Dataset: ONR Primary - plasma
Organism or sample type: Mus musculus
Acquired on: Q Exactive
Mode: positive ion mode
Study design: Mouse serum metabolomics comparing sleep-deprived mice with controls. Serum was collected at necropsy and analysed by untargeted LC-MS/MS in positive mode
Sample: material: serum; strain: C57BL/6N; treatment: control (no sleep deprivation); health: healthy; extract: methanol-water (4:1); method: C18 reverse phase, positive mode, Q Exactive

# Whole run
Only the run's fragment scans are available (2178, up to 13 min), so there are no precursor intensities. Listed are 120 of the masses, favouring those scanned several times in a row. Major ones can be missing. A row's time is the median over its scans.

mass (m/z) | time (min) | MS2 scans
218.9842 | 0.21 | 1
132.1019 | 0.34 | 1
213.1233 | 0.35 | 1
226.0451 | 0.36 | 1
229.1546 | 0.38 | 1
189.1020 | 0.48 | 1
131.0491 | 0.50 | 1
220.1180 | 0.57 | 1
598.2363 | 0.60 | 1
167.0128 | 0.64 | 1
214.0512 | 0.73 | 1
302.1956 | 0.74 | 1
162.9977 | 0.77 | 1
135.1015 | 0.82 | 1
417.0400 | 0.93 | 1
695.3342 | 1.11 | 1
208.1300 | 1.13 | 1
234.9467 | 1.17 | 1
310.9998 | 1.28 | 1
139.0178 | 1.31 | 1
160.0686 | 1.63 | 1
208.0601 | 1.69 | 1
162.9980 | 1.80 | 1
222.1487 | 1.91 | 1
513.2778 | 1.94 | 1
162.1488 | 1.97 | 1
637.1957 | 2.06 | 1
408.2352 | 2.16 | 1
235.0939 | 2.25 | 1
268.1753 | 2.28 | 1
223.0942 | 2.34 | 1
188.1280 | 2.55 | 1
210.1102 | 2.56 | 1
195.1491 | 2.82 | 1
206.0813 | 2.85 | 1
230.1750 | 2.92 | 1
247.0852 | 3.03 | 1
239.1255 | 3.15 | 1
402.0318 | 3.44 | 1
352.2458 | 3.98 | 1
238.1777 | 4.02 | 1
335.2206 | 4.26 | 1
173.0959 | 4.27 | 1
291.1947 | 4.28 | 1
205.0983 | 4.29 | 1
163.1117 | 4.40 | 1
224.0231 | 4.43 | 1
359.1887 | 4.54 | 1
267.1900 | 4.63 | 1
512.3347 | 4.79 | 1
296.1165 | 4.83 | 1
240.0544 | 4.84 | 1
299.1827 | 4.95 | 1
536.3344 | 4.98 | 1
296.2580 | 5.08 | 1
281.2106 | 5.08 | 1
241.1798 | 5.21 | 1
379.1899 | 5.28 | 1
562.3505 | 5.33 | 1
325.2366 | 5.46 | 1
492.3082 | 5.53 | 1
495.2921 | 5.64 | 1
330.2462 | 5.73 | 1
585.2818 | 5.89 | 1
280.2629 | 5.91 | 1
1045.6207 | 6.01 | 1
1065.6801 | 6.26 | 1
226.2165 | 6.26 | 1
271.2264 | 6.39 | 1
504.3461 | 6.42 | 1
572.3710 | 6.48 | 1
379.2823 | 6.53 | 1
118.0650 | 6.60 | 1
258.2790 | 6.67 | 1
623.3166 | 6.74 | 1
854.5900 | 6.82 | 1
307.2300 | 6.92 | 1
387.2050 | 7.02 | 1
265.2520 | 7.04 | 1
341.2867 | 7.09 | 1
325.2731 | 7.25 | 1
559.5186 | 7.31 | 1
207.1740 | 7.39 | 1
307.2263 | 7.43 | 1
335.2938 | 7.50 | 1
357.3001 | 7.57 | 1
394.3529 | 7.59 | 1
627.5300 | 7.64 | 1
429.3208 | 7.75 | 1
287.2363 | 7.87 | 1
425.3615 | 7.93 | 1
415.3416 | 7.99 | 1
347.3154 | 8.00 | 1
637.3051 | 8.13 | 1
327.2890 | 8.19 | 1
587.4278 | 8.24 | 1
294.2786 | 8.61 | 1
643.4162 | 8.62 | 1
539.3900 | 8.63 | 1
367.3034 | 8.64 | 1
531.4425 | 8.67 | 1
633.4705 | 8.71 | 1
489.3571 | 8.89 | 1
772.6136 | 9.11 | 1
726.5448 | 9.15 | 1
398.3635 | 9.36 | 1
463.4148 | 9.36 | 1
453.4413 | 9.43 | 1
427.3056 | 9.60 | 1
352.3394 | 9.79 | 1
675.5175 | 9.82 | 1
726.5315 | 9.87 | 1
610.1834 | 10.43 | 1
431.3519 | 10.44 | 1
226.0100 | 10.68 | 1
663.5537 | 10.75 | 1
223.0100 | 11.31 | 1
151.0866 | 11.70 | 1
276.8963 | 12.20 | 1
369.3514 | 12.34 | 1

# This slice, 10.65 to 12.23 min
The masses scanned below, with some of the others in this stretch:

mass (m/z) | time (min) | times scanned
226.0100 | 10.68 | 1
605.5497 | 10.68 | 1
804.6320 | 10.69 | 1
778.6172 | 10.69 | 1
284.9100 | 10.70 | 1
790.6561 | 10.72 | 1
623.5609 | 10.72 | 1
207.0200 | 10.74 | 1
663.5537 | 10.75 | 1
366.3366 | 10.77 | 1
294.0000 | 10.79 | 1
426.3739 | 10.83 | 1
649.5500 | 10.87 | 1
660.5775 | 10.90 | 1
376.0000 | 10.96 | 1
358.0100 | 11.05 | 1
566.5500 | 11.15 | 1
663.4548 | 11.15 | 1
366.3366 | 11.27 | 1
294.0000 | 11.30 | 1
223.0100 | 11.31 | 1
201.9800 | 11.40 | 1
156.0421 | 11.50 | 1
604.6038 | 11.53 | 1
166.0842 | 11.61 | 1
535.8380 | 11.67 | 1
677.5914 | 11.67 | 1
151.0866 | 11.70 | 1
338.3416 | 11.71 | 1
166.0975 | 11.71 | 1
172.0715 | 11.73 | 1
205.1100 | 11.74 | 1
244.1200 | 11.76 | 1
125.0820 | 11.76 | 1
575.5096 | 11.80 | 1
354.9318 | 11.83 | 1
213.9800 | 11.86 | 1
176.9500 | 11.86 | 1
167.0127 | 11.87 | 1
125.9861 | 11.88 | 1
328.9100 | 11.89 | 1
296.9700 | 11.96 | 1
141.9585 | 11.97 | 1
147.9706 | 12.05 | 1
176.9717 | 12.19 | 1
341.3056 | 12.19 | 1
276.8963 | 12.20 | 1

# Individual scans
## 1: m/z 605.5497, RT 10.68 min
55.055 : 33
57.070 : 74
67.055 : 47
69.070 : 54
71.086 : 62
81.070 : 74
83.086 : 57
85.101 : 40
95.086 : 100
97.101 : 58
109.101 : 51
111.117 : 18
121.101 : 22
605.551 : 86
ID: Likely formula C39H74O5 ([M+H-H2O]+, ion C39H73O4+). (p = 0.96).
Peak formulas, by exact mass:
55.055 = C4H7+
57.070 = C4H9+
67.055 = C5H7+
69.070 = C5H9+
71.086 = C5H11+
81.070 = C6H9+
83.086 = C6H11+
85.101 = C6H13+
95.086 = C7H11+
97.101 = C7H13+
109.101 = C8H13+
111.117 = C8H15+
121.101 = C9H13+
605.551 = precursor

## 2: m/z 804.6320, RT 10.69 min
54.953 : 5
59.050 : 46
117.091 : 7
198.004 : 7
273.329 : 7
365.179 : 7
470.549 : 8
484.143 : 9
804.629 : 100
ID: Small ions: 117.091 C6H13O2+, 59.050 C3H7O+. No confident formula. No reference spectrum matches.

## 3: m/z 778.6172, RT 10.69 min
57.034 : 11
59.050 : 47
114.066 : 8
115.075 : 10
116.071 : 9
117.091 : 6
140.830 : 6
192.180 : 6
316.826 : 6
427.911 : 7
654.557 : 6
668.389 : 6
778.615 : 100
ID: Small ions: 116.071 C5H10NO2+, 115.075 C6H11O2+, 114.066 C4H8N3O+, 59.050 C3H7O+, 57.034 C3H5O+. No confident formula. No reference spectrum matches.

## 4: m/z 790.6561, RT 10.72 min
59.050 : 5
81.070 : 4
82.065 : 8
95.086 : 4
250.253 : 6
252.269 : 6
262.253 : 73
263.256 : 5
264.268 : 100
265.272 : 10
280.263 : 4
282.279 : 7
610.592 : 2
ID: A weak lead: HexCer 42:3;O2, C48H89NO8, [M+H-H2O]+. (p = 0.54).
Peak formulas, by exact mass:
59.050 = C3H7O+
81.070 = C6H9+
82.065 = C5H8N+
95.086 = C7H11+
250.253 = C17H32N+
252.269 = C17H34N+
262.253 = C18H32N+
264.268 = C18H34N+
280.263 = C18H34NO+
282.279 = C18H36NO+

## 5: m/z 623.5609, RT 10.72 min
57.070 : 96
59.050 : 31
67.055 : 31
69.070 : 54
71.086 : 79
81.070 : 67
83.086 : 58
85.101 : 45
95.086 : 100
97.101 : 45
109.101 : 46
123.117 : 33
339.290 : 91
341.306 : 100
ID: Elutes with scan 1, and the two masses fit one molecule, C39H74O5, as [M+H-H2O]+ there and [M+H]+ here. That would make the ion C39H75O5+.
Peak formulas, by exact mass:
57.070 = C4H9+
59.050 = C3H7O+
67.055 = C5H7+
69.070 = C5H9+
71.086 = C5H11+
81.070 = C6H9+
83.086 = C6H11+
85.101 = C6H13+
95.086 = C7H11+
97.101 = C7H13+
109.101 = C8H13+
123.117 = C9H15+
339.290 = C21H39O3+
341.306 = C21H41O3+

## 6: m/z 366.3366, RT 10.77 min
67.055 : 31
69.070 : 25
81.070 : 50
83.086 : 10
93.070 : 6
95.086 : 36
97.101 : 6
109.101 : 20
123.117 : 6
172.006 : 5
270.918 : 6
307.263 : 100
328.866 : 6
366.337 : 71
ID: A weak lead: FA 18:2 ester of choline, C23H44NO2, [M]+. (p = 0.52).
Peak formulas, by exact mass:
67.055 = C5H7+
69.070 = C5H9+
81.070 = C6H9+
83.086 = C6H11+
93.070 = C7H9+
95.086 = C7H11+
97.101 = C7H13+
109.101 = C8H13+
123.117 = C9H15+
307.263 = C20H35O2+ (loss of C3H9N)
366.337 = precursor

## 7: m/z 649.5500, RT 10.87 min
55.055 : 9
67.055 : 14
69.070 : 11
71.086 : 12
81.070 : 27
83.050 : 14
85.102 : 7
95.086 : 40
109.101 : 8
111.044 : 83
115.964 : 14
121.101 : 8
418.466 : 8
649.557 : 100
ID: Small ions: 121.101 C9H13+, 111.044 C6H7O2+, 109.101 C8H13+, 95.086 C7H11+, 85.102 C6H13+, 83.050 C5H7O+, 81.070 C6H9+, 71.086 C5H11+, 69.070 C5H9+, 67.055 C5H7+, 55.055 C4H7+. Tentative formulas, best first: C39H73N2O5+ 0.33. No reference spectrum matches.

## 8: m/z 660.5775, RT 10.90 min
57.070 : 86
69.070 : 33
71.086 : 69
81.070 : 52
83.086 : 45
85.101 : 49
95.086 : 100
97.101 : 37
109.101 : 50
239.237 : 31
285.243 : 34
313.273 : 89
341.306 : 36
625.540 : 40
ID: Likely formula C38H74O7 ([M+NH4]+, ion C38H78NO7+). (p = 0.93).
Peak formulas, by exact mass:
57.070 = C4H9+
69.070 = C5H9+
71.086 = C5H11+
81.070 = C6H9+
83.086 = C6H11+
85.101 = C6H13+
95.086 = C7H11+
97.101 = C7H13+
109.101 = C8H13+
239.237 = C16H31O+
285.243 = C17H33O3+
313.273 = C19H37O3+
341.306 = C21H41O3+
625.540 = C38H73O6+ (loss of H2O + NH3)
Structure candidates for C38H74O7 [M+NH4]+, most likely first:
CCCCCCCCCCCCCCCC(=O)OCC(O)COCC(O)COC(=O)CCCCCCCCCCCCCCC (in silico): 0.09
CCCCCCCCCCCCCCCC(=O)OCC(CO)OC(CO)COC(=O)CCCCCCCCCCCCCCC: 0.06
CC(C)CCCCCCCCCCCCC(=O)OCC(O)COCC(O)COC(=O)CCCCCCCCCCCCC(C)C: 0.05
CCCCCCCCCCCCCCCC(=O)OCC(COCC(O)CO)OC(=O)CCCCCCCCCCCCCCC (in silico): 0.03
something else: 0.77

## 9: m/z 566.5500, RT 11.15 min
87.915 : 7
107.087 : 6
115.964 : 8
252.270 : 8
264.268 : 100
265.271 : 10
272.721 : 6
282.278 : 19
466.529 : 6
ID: Lipid: Cer 18:1;O2/18:0 (C36H71NO3, [M+H]+).
Peak formulas, by exact mass:
264.268 = C18H34N+
282.278 = C18H36NO+

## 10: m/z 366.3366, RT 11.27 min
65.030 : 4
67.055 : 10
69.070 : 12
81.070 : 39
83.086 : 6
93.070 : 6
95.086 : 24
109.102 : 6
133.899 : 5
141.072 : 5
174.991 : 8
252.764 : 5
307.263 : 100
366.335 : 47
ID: A weak lead: FA 18:2 ester of choline, C23H44NO2, [M]+. (p = 0.52).
Peak formulas, by exact mass:
67.055 = C5H7+
69.070 = C5H9+
81.070 = C6H9+
83.086 = C6H11+
93.070 = C7H9+
95.086 = C7H11+
109.102 = C8H13+
307.263 = C20H35O2+ (loss of C3H9N)
366.335 = precursor

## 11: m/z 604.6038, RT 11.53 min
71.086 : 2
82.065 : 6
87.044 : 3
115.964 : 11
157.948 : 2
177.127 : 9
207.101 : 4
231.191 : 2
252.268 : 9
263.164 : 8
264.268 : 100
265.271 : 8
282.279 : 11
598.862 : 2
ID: The fragments point to ceramide: Cer 18:1;O2/22:0, C40H79NO3, [M+H-H2O]+. Double-bond positions are not determined.
Peak formulas, by exact mass:
82.065 = C5H8N+
177.127 = C12H17O+
252.268 = C17H34N+
264.268 = C18H34N+
282.279 = C18H36NO+

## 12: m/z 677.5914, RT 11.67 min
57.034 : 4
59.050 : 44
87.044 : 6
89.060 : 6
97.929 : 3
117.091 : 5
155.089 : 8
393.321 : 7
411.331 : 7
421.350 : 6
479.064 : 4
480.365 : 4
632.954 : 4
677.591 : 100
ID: Small ions: 117.091 C6H13O2+, 89.060 C4H9O2+, 87.044 C4H7O2+, 59.050 C3H7O+, 57.034 C3H5O+. No confident formula. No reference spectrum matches.

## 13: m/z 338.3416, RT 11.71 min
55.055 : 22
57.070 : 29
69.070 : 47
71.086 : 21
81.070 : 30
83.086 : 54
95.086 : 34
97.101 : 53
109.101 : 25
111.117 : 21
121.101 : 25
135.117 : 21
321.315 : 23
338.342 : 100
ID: Likely formula C22H43NO ([M+H]+, ion C22H44NO+). (p = 0.93). Likely class: Fatty Acyls.
Peak formulas, by exact mass:
55.055 = C4H7+
57.070 = C4H9+
69.070 = C5H9+
71.086 = C5H11+
81.070 = C6H9+
83.086 = C6H11+
95.086 = C7H11+
97.101 = C7H13+
109.101 = C8H13+
111.117 = C8H15+
121.101 = C9H13+
135.117 = C10H15+
321.315 = C22H41O+ (loss of NH3)
338.342 = precursor

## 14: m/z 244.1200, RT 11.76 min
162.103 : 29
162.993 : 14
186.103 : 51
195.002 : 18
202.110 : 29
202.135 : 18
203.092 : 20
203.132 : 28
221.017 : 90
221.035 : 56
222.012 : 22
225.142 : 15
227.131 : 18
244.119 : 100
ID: Neutral losses: C2H2O to 202.110. No confident formula. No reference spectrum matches.

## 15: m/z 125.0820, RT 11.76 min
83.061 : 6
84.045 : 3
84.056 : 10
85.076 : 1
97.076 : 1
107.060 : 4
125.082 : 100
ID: Ion formula C5H9N4+; adduct and structure open. (p = 1.00).
Peak formulas, by exact mass:
83.061 = C4H7N2+ (loss of CH2N2)
84.056 = C3H6N3+ (loss of C2H3N)
85.076 = C4H9N2+ (loss of CN2)
125.082 = precursor

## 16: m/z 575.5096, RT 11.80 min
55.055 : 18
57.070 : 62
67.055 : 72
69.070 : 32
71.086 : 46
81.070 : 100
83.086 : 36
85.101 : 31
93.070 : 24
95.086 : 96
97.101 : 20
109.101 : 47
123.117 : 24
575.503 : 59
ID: Small ions: 123.117 C9H15+, 109.101 C8H13+, 97.101 C7H13+, 95.086 C7H11+, 93.070 C7H9+, 85.101 C6H13+, 83.086 C6H11+, 81.070 C6H9+, 71.086 C5H11+, 69.070 C5H9+, 67.055 C5H7+, 57.070 C4H9+, 55.055 C4H7+. No confident formula. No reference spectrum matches.

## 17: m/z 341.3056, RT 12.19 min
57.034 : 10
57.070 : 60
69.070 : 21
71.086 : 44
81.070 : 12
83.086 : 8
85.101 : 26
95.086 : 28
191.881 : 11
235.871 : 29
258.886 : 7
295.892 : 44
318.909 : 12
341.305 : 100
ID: Likely the lipid MG 18:0 (C21H42O4, [M+H-H2O]+). (p = 0.86).
Peak formulas, by exact mass:
57.034 = C3H5O+
57.070 = C4H9+
69.070 = C5H9+
71.086 = C5H11+
81.070 = C6H9+
83.086 = C6H11+
85.101 = C6H13+
95.086 = C7H11+
341.305 = precursor

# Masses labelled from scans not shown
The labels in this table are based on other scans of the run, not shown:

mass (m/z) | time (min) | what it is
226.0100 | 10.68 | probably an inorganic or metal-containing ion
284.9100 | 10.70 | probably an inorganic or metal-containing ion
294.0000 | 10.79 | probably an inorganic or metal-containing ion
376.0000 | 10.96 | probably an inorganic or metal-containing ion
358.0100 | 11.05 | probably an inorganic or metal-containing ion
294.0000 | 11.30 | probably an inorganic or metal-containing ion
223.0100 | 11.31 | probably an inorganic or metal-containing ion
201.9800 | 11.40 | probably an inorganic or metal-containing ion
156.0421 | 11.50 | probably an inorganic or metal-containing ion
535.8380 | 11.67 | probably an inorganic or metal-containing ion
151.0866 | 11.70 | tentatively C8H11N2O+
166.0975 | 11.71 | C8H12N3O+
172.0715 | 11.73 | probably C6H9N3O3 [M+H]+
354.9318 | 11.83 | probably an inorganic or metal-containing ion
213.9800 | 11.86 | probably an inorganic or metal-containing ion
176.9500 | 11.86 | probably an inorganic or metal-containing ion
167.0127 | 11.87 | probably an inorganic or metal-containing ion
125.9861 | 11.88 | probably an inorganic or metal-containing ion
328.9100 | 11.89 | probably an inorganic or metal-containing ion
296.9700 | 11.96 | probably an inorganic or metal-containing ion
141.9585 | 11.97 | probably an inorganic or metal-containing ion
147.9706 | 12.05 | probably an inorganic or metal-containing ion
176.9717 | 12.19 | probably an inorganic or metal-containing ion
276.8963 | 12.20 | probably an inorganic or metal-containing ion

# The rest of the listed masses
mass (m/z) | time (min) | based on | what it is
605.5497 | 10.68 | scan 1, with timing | probably [M+H-H2O]+ of the molecule that gives 623.5609 (C39H74O5)
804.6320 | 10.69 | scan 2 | unknown
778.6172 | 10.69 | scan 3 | unknown
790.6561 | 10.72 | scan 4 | tentatively HexCer 42:3;O2, C48H89NO8 [M+H-H2O]+
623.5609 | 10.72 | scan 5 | probably C39H74O5 [M+H]+
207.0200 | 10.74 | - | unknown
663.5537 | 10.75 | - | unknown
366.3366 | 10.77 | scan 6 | tentatively FA 18:2 ester of choline, C23H44NO2 [M]+
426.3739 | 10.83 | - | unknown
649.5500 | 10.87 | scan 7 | unknown
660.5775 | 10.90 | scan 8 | probably C38H74O7 [M+NH4]+
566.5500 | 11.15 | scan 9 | Cer 18:1;O2/18:0, C36H71NO3 [M+H]+
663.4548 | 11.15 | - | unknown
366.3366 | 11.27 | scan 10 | tentatively FA 18:2 ester of choline, C23H44NO2 [M]+
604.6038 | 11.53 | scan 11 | Cer 18:1;O2/22:0, C40H79NO3 [M+H-H2O]+
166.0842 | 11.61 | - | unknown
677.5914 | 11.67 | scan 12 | unknown
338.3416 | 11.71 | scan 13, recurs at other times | probably C22H43NO [M+H]+ (perhaps background, or a peak's tail)
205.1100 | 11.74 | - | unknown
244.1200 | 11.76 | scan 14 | unknown
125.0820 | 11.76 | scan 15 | C5H9N4+
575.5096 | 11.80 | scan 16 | unknown
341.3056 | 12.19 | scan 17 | likely MG 18:0, C21H42O4 [M+H-H2O]+

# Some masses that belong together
- At 10.72 min, 2 masses probably come from one molecule, C39H74O5: 623.5609 [M+H]+ and 605.5497 [M+H-H2O]+.